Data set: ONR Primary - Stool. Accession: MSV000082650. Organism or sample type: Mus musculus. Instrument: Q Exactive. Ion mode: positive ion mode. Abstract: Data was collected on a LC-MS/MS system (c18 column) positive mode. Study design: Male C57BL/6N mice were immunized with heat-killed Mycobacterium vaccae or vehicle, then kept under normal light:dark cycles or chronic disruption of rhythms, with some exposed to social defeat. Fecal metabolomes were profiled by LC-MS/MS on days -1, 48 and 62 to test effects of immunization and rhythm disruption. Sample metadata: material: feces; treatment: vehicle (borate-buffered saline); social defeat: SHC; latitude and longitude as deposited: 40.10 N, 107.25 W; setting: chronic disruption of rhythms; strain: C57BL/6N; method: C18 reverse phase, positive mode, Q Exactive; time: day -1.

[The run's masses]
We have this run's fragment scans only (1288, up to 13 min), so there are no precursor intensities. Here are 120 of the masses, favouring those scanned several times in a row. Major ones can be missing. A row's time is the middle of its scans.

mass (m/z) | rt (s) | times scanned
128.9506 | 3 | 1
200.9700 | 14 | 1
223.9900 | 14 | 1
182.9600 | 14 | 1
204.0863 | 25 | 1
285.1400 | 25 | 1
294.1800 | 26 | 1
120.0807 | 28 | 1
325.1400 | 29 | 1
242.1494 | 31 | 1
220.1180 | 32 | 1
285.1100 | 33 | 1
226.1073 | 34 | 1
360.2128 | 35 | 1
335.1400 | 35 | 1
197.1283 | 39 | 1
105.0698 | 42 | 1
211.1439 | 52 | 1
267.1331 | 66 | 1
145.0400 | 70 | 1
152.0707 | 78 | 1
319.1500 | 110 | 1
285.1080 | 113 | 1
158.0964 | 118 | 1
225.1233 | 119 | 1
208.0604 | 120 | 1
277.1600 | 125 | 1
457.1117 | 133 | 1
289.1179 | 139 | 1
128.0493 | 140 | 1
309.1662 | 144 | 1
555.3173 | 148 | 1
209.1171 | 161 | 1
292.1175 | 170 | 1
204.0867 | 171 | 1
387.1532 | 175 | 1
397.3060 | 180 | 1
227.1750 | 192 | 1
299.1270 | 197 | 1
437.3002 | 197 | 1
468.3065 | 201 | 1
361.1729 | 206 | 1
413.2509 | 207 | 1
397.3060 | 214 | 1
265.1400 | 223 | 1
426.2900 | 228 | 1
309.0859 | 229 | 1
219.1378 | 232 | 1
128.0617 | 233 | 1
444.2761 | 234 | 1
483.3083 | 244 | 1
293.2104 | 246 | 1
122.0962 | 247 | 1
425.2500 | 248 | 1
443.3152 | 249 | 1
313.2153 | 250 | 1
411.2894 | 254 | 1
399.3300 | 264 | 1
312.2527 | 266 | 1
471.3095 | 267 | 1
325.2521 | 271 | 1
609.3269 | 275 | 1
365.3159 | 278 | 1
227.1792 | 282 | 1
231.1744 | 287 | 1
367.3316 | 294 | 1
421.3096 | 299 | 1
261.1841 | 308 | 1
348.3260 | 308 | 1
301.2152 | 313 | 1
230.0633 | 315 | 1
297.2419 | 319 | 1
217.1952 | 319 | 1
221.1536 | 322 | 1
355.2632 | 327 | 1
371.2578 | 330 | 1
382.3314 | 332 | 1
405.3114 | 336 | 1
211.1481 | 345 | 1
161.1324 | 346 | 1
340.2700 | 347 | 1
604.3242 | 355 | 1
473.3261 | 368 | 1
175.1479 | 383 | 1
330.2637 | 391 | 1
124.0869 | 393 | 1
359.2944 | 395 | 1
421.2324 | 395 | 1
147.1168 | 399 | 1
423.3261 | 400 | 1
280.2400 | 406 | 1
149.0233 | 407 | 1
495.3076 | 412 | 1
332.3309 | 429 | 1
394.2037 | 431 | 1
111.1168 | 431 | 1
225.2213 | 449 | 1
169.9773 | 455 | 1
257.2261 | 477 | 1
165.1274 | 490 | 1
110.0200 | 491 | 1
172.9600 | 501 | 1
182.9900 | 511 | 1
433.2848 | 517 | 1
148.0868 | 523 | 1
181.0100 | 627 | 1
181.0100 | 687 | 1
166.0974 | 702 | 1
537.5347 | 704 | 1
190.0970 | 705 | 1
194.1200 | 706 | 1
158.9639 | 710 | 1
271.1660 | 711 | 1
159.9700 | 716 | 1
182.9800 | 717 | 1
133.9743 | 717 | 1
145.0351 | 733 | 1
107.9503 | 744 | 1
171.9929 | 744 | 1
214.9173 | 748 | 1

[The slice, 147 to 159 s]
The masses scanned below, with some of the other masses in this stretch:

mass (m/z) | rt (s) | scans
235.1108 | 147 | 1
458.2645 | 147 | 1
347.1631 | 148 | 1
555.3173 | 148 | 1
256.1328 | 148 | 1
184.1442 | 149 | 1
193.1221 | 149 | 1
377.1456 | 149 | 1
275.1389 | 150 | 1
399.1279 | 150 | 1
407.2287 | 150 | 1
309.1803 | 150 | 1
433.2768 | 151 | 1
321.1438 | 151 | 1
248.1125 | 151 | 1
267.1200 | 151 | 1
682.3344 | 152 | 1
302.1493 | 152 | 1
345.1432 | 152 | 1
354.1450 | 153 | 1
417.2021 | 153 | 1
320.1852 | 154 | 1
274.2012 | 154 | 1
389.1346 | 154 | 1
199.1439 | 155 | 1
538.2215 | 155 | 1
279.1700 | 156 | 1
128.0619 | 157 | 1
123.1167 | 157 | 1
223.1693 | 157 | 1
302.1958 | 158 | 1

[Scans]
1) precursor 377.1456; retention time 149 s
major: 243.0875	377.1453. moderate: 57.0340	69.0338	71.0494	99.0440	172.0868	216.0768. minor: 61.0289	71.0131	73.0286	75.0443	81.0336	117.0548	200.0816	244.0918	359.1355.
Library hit: Riboflavin; C17H20N4O6; [M+H]+; Cc1cc2nc3c(O)nc(=O)nc-3n(CC(O)C(O)C(O)CO)c2cc1C. A positional isomer or stereoisomer could give the same spectrum.
Assigned peaks:
377.1453 C17H21N4O6+ precursor
359.1355 C17H19N4O5+ (loss of H2O)
243.0875 C12H11N4O2+
216.0768 C11H10N3O2+
200.0816 C11H10N3O+
172.0868 C10H10N3+
117.0548 C5H9O3+
99.0440 C5H7O2+
81.0336 C5H5O+
75.0443 C3H7O2+
73.0286 C3H5O2+
71.0494 C4H7O+
71.0131 C3H3O2+
69.0338 C4H5O+
61.0289 C2H5O2+
57.0340 C3H5O+

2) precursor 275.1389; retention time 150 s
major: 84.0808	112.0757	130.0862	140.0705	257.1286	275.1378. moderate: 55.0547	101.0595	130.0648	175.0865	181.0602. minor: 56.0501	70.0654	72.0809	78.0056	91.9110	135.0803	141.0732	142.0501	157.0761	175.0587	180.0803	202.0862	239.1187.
Ion C15H19N2O3+, likely [M+H]+ of C15H18N2O3; structure open. Confidence 0.96.
Candidates for C15H18N2O3 [M+H]+, with the chance of each:
0.10 O=C(O)CCCCNCC(=O)c1c[nH]c2ccccc12 (in silico)
0.90 none of these
Assigned peaks:
275.1378 C15H19N2O3+ precursor
257.1286 C15H17N2O2+ (loss of H2O)
239.1187 C15H15N2O+ (loss of 2 H2O)
181.0602 C8H9N2O3+ (loss of C7H10)
175.0865 C10H11N2O+
157.0761 C10H9N2+
140.0705 C7H10NO2+
130.0862 C6H12NO2+
130.0648 C9H8N+
112.0757 C6H10NO+
101.0595 C5H9O2+
84.0808 C5H10N+
55.0547 C4H7+

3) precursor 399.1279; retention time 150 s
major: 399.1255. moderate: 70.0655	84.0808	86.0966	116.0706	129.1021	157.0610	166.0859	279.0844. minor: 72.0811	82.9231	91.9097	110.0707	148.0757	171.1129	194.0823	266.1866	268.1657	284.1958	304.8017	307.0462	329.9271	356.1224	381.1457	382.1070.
Appears at about the same time as scan 1, and together they fit one molecule, C17H20N4O6, as [M+H]+ there and [M+Na]+ here. Tentatively Riboflavin, Cc1cc2nc3c(=O)[nH]c(=O)nc-3n(CC(O)C(O)C(O)CO)c2cc1C (C17H20N4O6, [M+Na]+). Confidence 0.67.
Candidates for C17H20N4O6 [M+Na]+, with the chance of each:
0.67 Riboflavin, Cc1cc2nc3c(=O)[nH]c(=O)nc-3n(CC(O)C(O)C(O)CO)c2cc1C
0.33 none of these
Assigned peaks:
399.1255 C17H20N4NaO6+ precursor
356.1224 C16H19N3NaO5+ (loss of HNCO)
194.0823 C11H11N2Na+•
171.1129 C8H15N2O2+
166.0859 C9H12NO2+
157.0610 C6H9N2O3+
148.0757 C9H10NO+
129.1021 C6H13N2O+
116.0706 C5H10NO2+
110.0707 C5H8N3+
86.0966 C5H12N+
84.0808 C5H10N+
72.0811 C4H10N+
70.0655 C4H8N+

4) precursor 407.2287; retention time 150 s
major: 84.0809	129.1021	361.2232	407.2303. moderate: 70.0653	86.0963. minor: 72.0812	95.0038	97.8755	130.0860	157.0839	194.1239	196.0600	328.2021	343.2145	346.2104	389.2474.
Best ion formula, uncertain: C20H31N4O5+. A better scan would help confirm this. Confidence 0.74.
Assigned peaks:
407.2303 C20H31N4O5+ precursor
361.2232 C19H29N4O3+ (loss of CH2O2)
328.2021 C19H26N3O2+ (loss of CH5NO3)
196.0600 C9H10NO4+
130.0860 C6H12NO2+
129.1021 C6H13N2O+
86.0963 C5H12N+
84.0809 C5H10N+
72.0812 C4H10N+
70.0653 C4H8N+

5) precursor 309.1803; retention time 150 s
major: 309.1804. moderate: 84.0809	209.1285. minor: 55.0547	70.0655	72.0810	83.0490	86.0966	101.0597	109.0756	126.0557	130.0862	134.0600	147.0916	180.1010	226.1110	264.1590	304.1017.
Best ion formula, uncertain: C16H25N2O4+. A better scan would help confirm this. Confidence 0.80.
Assigned peaks:
309.1804 C16H25N2O4+ precursor
264.1590 C15H22NO3+ (loss of CH3NO)
209.1285 C11H17N2O2+
180.1010 C10H14NO2+
147.0916 C9H11N2+
134.0600 C8H8NO+
130.0862 C6H12NO2+
126.0557 C6H8NO2+
109.0756 C6H9N2+
101.0597 C5H9O2+
86.0966 C5H12N+
84.0809 C5H10N+
83.0490 C5H7O+
72.0810 C4H10N+
70.0655 C4H8N+
55.0547 C4H7+

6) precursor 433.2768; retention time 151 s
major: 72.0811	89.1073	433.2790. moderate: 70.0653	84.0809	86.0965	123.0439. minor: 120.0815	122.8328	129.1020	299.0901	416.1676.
Ion C18H37N6O6+, likely [M+NH4]+ of C18H33N5O6; structure open. Another ion of the same compound would help confirm this. Confidence 0.75.
Assigned peaks:
433.2790 C18H37N6O6+ precursor
123.0439 C7H7O2+
89.1073 C4H13N2+
86.0965 C5H12N+
84.0809 C5H10N+
72.0811 C4H10N+
70.0653 C4H8N+

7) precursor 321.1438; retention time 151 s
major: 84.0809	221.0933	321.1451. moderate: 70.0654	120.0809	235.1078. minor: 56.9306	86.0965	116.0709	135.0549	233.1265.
Low-mass fragments fit 120.0809 C8H10N+, 116.0709 C5H10NO2+, 86.0965 C5H12N+, 84.0809 C5H10N+, 70.0654 C4H8N+. Often a marker: 120.0809 (phenylalanine immonium), 86.0965 (leucine or isoleucine immonium), 84.0809 (lysine or pipecolate immonium); isomers are possible. Formula: undetermined. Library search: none.

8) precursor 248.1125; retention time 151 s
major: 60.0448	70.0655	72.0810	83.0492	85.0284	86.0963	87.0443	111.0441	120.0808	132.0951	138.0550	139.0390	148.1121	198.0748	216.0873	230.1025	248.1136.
Best ion formula, uncertain: C10H18NO6+. Confidence 0.74.
Assigned peaks:
248.1136 C10H18NO6+ precursor
230.1025 C10H16NO5+ (loss of H2O)
216.0873 C9H14NO5+ (loss of CH4O)
139.0390 C7H7O3+
138.0550 C7H8NO2+
120.0808 C8H10N+
111.0441 C6H7O2+
87.0443 C4H7O2+
86.0963 C5H12N+
85.0284 C4H5O2+
83.0492 C5H7O+
72.0810 C4H10N+
70.0655 C4H8N+
60.0448 C2H6NO+

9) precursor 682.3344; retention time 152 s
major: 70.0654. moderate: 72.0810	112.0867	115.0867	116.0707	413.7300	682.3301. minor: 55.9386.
Low-mass fragments fit 116.0707 C5H10NO2+, 115.0867 C5H11N2O+, 112.0867 C5H10N3+, 72.0810 C4H10N+, 70.0654 C4H8N+. Often a marker: 70.0654 (proline immonium); isomers are possible. Formula: undetermined. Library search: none.

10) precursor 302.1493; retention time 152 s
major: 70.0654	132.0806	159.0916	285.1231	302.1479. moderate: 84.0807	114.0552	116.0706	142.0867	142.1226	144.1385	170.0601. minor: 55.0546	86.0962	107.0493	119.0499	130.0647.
trp-pro, NC(Cc1c[nH]c2ccccc12)C(=O)N1CCCC1C(=O)O or a close isomer (C16H19N3O3, [M+H]+). Confidence 0.90. Class: Carboxylic acids and derivatives.
Assigned peaks:
302.1479 C16H20N3O3+ precursor
285.1231 C16H17N2O3+ (loss of NH3)
170.0601 C11H8NO+
159.0916 C10H11N2+
142.1226 C8H16NO+
142.0867 C7H12NO2+
132.0806 C9H10N+
130.0647 C9H8N+
119.0499 C8H7O+
116.0706 C5H10NO2+
114.0552 C5H8NO2+
107.0493 C7H7O+
86.0962 C5H12N+
84.0807 C5H10N+
70.0654 C4H8N+
55.0546 C4H7+

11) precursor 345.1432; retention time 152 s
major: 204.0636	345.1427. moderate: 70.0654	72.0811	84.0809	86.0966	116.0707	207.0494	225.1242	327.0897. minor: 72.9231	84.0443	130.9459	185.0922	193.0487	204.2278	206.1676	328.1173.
Best ion formula, uncertain: C16H22N2NaO5+. A better scan would help confirm this. Confidence 0.65.
Assigned peaks:
345.1427 C16H22N2NaO5+ precursor
207.0494 C8H10NNaO4+•
204.0636 C9H11NNaO3+
193.0487 C10H9O4+
185.0922 C8H13N2O3+
116.0707 C5H10NO2+
86.0966 C5H12N+
84.0809 C5H10N+
84.0443 C4H6NO+
72.0811 C4H10N+
70.0654 C4H8N+

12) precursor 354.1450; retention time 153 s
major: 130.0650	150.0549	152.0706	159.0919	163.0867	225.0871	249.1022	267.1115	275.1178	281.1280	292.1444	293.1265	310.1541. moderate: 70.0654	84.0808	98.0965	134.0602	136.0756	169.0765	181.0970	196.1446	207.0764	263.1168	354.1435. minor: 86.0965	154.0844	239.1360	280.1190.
Ion C19H20N3O4+, likely [M+H]+ of C19H19N3O4; structure open. Confidence 0.87.
Candidates for C19H19N3O4 [M+H]+, with the chance of each:
0.46 Cc1ncc(CO)c(C2NC(C(=O)O)Cc3c2[nH]c2ccccc32)c1O
0.09 Cc1ncc(CO)c(C=NC(Cc2c[nH]c3ccccc23)C(=O)O)c1O
0.03 O=C(O)C1=CC(=CC=NC(Cc2c[nH]c3ccccc23)C(=O)O)CCN1
0.42 none of these
Assigned peaks:
354.1435 C19H20N3O4+ precursor
310.1541 C18H20N3O2+ (loss of CO2)
292.1444 C18H18N3O+ (loss of CH2O3)
281.1280 C17H17N2O2+ (loss of C2H3NO2)
275.1178 C18H15N2O+ (loss of CH5NO3)
249.1022 C16H13N2O+
225.0871 C10H13N2O4+
207.0764 C10H11N2O3+
181.0970 C9H13N2O2+
169.0765 C11H9N2+
163.0867 C9H11N2O+
159.0919 C10H11N2+
152.0706 C8H10NO2+
150.0549 C8H8NO2+
136.0756 C8H10NO+
134.0602 C8H8NO+
130.0650 C9H8N+
98.0965 C6H12N+
86.0965 C5H12N+
84.0808 C5H10N+
70.0654 C4H8N+

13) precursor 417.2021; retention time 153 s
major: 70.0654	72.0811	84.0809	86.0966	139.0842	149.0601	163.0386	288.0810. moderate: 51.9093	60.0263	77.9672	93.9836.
Ion C22H29N2O6+, likely [M+H]+ of C22H28N2O6; structure open. A better scan would help confirm this. Confidence 0.93.
Candidates for C22H28N2O6 [M+H]+, with the chance of each:
0.18 O=C(CCc1ccc(O)c(O)c1)NCCCCNC(=O)CCc1ccc(O)c(O)c1 (in silico)
0.04 O=C(CCc1ccc(O)cc1O)NCCCCNC(=O)CCc1ccc(O)cc1O
0.78 none of these
Assigned peaks:
163.0386 C9H7O3+
149.0601 C9H9O2+
86.0966 C5H12N+
84.0809 C5H10N+
72.0811 C4H10N+
70.0654 C4H8N+

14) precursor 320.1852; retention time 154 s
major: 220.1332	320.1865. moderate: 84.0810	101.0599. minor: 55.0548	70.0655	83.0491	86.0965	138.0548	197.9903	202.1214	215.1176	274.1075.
Ion formula C18H26NO4+; adduct and structure open. Confidence 0.98.
Assigned peaks:
320.1865 C18H26NO4+ precursor
220.1332 C13H18NO2+
138.0548 C7H8NO2+
101.0599 C5H9O2+
86.0965 C5H12N+
84.0810 C5H10N+
83.0491 C5H7O+
70.0655 C4H8N+
55.0548 C4H7+

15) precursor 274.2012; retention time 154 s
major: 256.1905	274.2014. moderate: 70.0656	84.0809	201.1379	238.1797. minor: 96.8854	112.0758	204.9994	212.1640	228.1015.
Ion C14H28NO4+, likely [M+H]+ of C14H27NO4; structure open. Confidence 0.83.
Assigned peaks:
274.2014 C14H28NO4+ precursor
256.1905 C14H26NO3+ (loss of H2O)
238.1797 C14H24NO2+ (loss of 2 H2O)
212.1640 C12H22NO2+ (loss of C2H6O2)
112.0758 C6H10NO+
84.0809 C5H10N+
70.0656 C4H8N+

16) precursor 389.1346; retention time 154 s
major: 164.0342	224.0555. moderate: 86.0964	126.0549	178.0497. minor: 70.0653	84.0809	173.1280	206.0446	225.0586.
Ion C19H21N2O7+, likely [M+H]+ of C19H20N2O7; structure open. Confidence 0.95.
Assigned peaks:
224.0555 C10H10NO5+
178.0497 C9H8NO3+
164.0342 C8H6NO3+
126.0549 C6H8NO2+
86.0964 C5H12N+

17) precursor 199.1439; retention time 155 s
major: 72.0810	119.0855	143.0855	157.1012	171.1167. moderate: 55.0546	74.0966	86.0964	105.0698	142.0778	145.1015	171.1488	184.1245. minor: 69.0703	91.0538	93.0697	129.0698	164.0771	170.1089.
Low-mass fragments fit 119.0855 C9H11+, 105.0698 C8H9+, 86.0964 C5H12N+, 74.0966 C4H12N+, 72.0810 C4H10N+, 55.0546 C4H7+. Formula: undetermined. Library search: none.

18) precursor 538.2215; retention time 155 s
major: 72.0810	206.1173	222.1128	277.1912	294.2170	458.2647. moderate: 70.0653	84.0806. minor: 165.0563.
Ion C25H36N3O8S+, likely [M+H]+ of C25H35N3O8S; structure open. Confidence 0.80.
Assigned peaks:
458.2647 C25H36N3O5+ (loss of SO3)
294.2170 C16H28N3O2+
277.1912 C16H25N2O2+
222.1128 C12H16NO3+
206.1173 C12H16NO2+
84.0806 C5H10N+
72.0810 C4H10N+
70.0653 C4H8N+

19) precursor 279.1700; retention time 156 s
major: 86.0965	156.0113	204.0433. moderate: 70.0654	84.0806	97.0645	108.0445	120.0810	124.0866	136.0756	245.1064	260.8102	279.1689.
Ion C15H23N2O3+, likely [M+H]+ of C15H22N2O3; structure open. Confidence 0.95.
Candidates for C15H22N2O3 [M+H]+, with the chance of each:
0.16 H-Ile-Phe, CCC(C)C(N)C(=O)NC(Cc1ccccc1)C(=O)O
0.12 H-Leu-Phe-OH, CC(C)CC(N)C(=O)NC(Cc1ccccc1)C(=O)O
0.72 none of these
Assigned peaks:
279.1689 C15H23N2O3+ precursor
136.0756 C8H10NO+
120.0810 C8H10N+
108.0445 C6H6NO+
97.0645 C6H9O+
86.0965 C5H12N+
84.0806 C5H10N+
70.0654 C4H8N+

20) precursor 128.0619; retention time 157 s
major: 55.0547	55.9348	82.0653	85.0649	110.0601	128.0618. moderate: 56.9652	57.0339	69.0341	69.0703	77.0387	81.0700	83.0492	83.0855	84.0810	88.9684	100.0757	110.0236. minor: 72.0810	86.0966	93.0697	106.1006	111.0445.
Likely inorganic or metal-containing ion. A better scan would help confirm this. Confidence 0.77.

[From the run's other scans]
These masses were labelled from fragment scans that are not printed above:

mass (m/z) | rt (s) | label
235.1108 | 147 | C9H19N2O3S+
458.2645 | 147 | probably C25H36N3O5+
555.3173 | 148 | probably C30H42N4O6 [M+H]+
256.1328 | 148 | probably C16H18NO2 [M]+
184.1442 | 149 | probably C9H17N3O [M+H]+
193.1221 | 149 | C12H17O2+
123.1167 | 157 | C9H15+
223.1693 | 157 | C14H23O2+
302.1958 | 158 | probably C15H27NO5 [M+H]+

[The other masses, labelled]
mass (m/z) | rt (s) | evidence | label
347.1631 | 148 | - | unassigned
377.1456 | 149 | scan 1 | putatively Riboflavin, C17H20N4O6 [M+H]+
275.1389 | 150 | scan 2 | probably C15H18N2O3 [M+H]+
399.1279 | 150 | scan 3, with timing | probably [M+Na]+ of the molecule that gives 377.1456 (putatively Riboflavin)
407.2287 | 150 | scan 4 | tentatively C20H31N4O5+
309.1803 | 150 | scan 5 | tentatively C16H25N2O4+
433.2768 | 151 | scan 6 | probably C18H33N5O6 [M+NH4]+
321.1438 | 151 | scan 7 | unassigned
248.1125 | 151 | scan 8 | tentatively C10H18NO6+
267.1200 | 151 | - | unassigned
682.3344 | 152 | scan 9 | unassigned
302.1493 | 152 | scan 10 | trp-pro or an isomer, C16H19N3O3 [M+H]+
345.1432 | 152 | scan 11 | tentatively C16H22N2NaO5+
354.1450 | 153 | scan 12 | probably C19H19N3O4 [M+H]+
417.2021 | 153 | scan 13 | probably C22H28N2O6 [M+H]+
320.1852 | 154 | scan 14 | C18H26NO4+
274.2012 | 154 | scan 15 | probably C14H27NO4 [M+H]+
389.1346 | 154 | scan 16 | probably C19H20N2O7 [M+H]+
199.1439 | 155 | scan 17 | unassigned
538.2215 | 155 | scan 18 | probably C25H35N3O8S [M+H]+
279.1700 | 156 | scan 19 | probably C15H22N2O3 [M+H]+
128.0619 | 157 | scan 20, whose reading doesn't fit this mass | unassigned

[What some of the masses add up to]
- At 149 s, 2 masses probably come from one molecule, putatively Riboflavin (C17H20N4O6): 377.1456 [M+H]+ and 399.1279 [M+Na]+.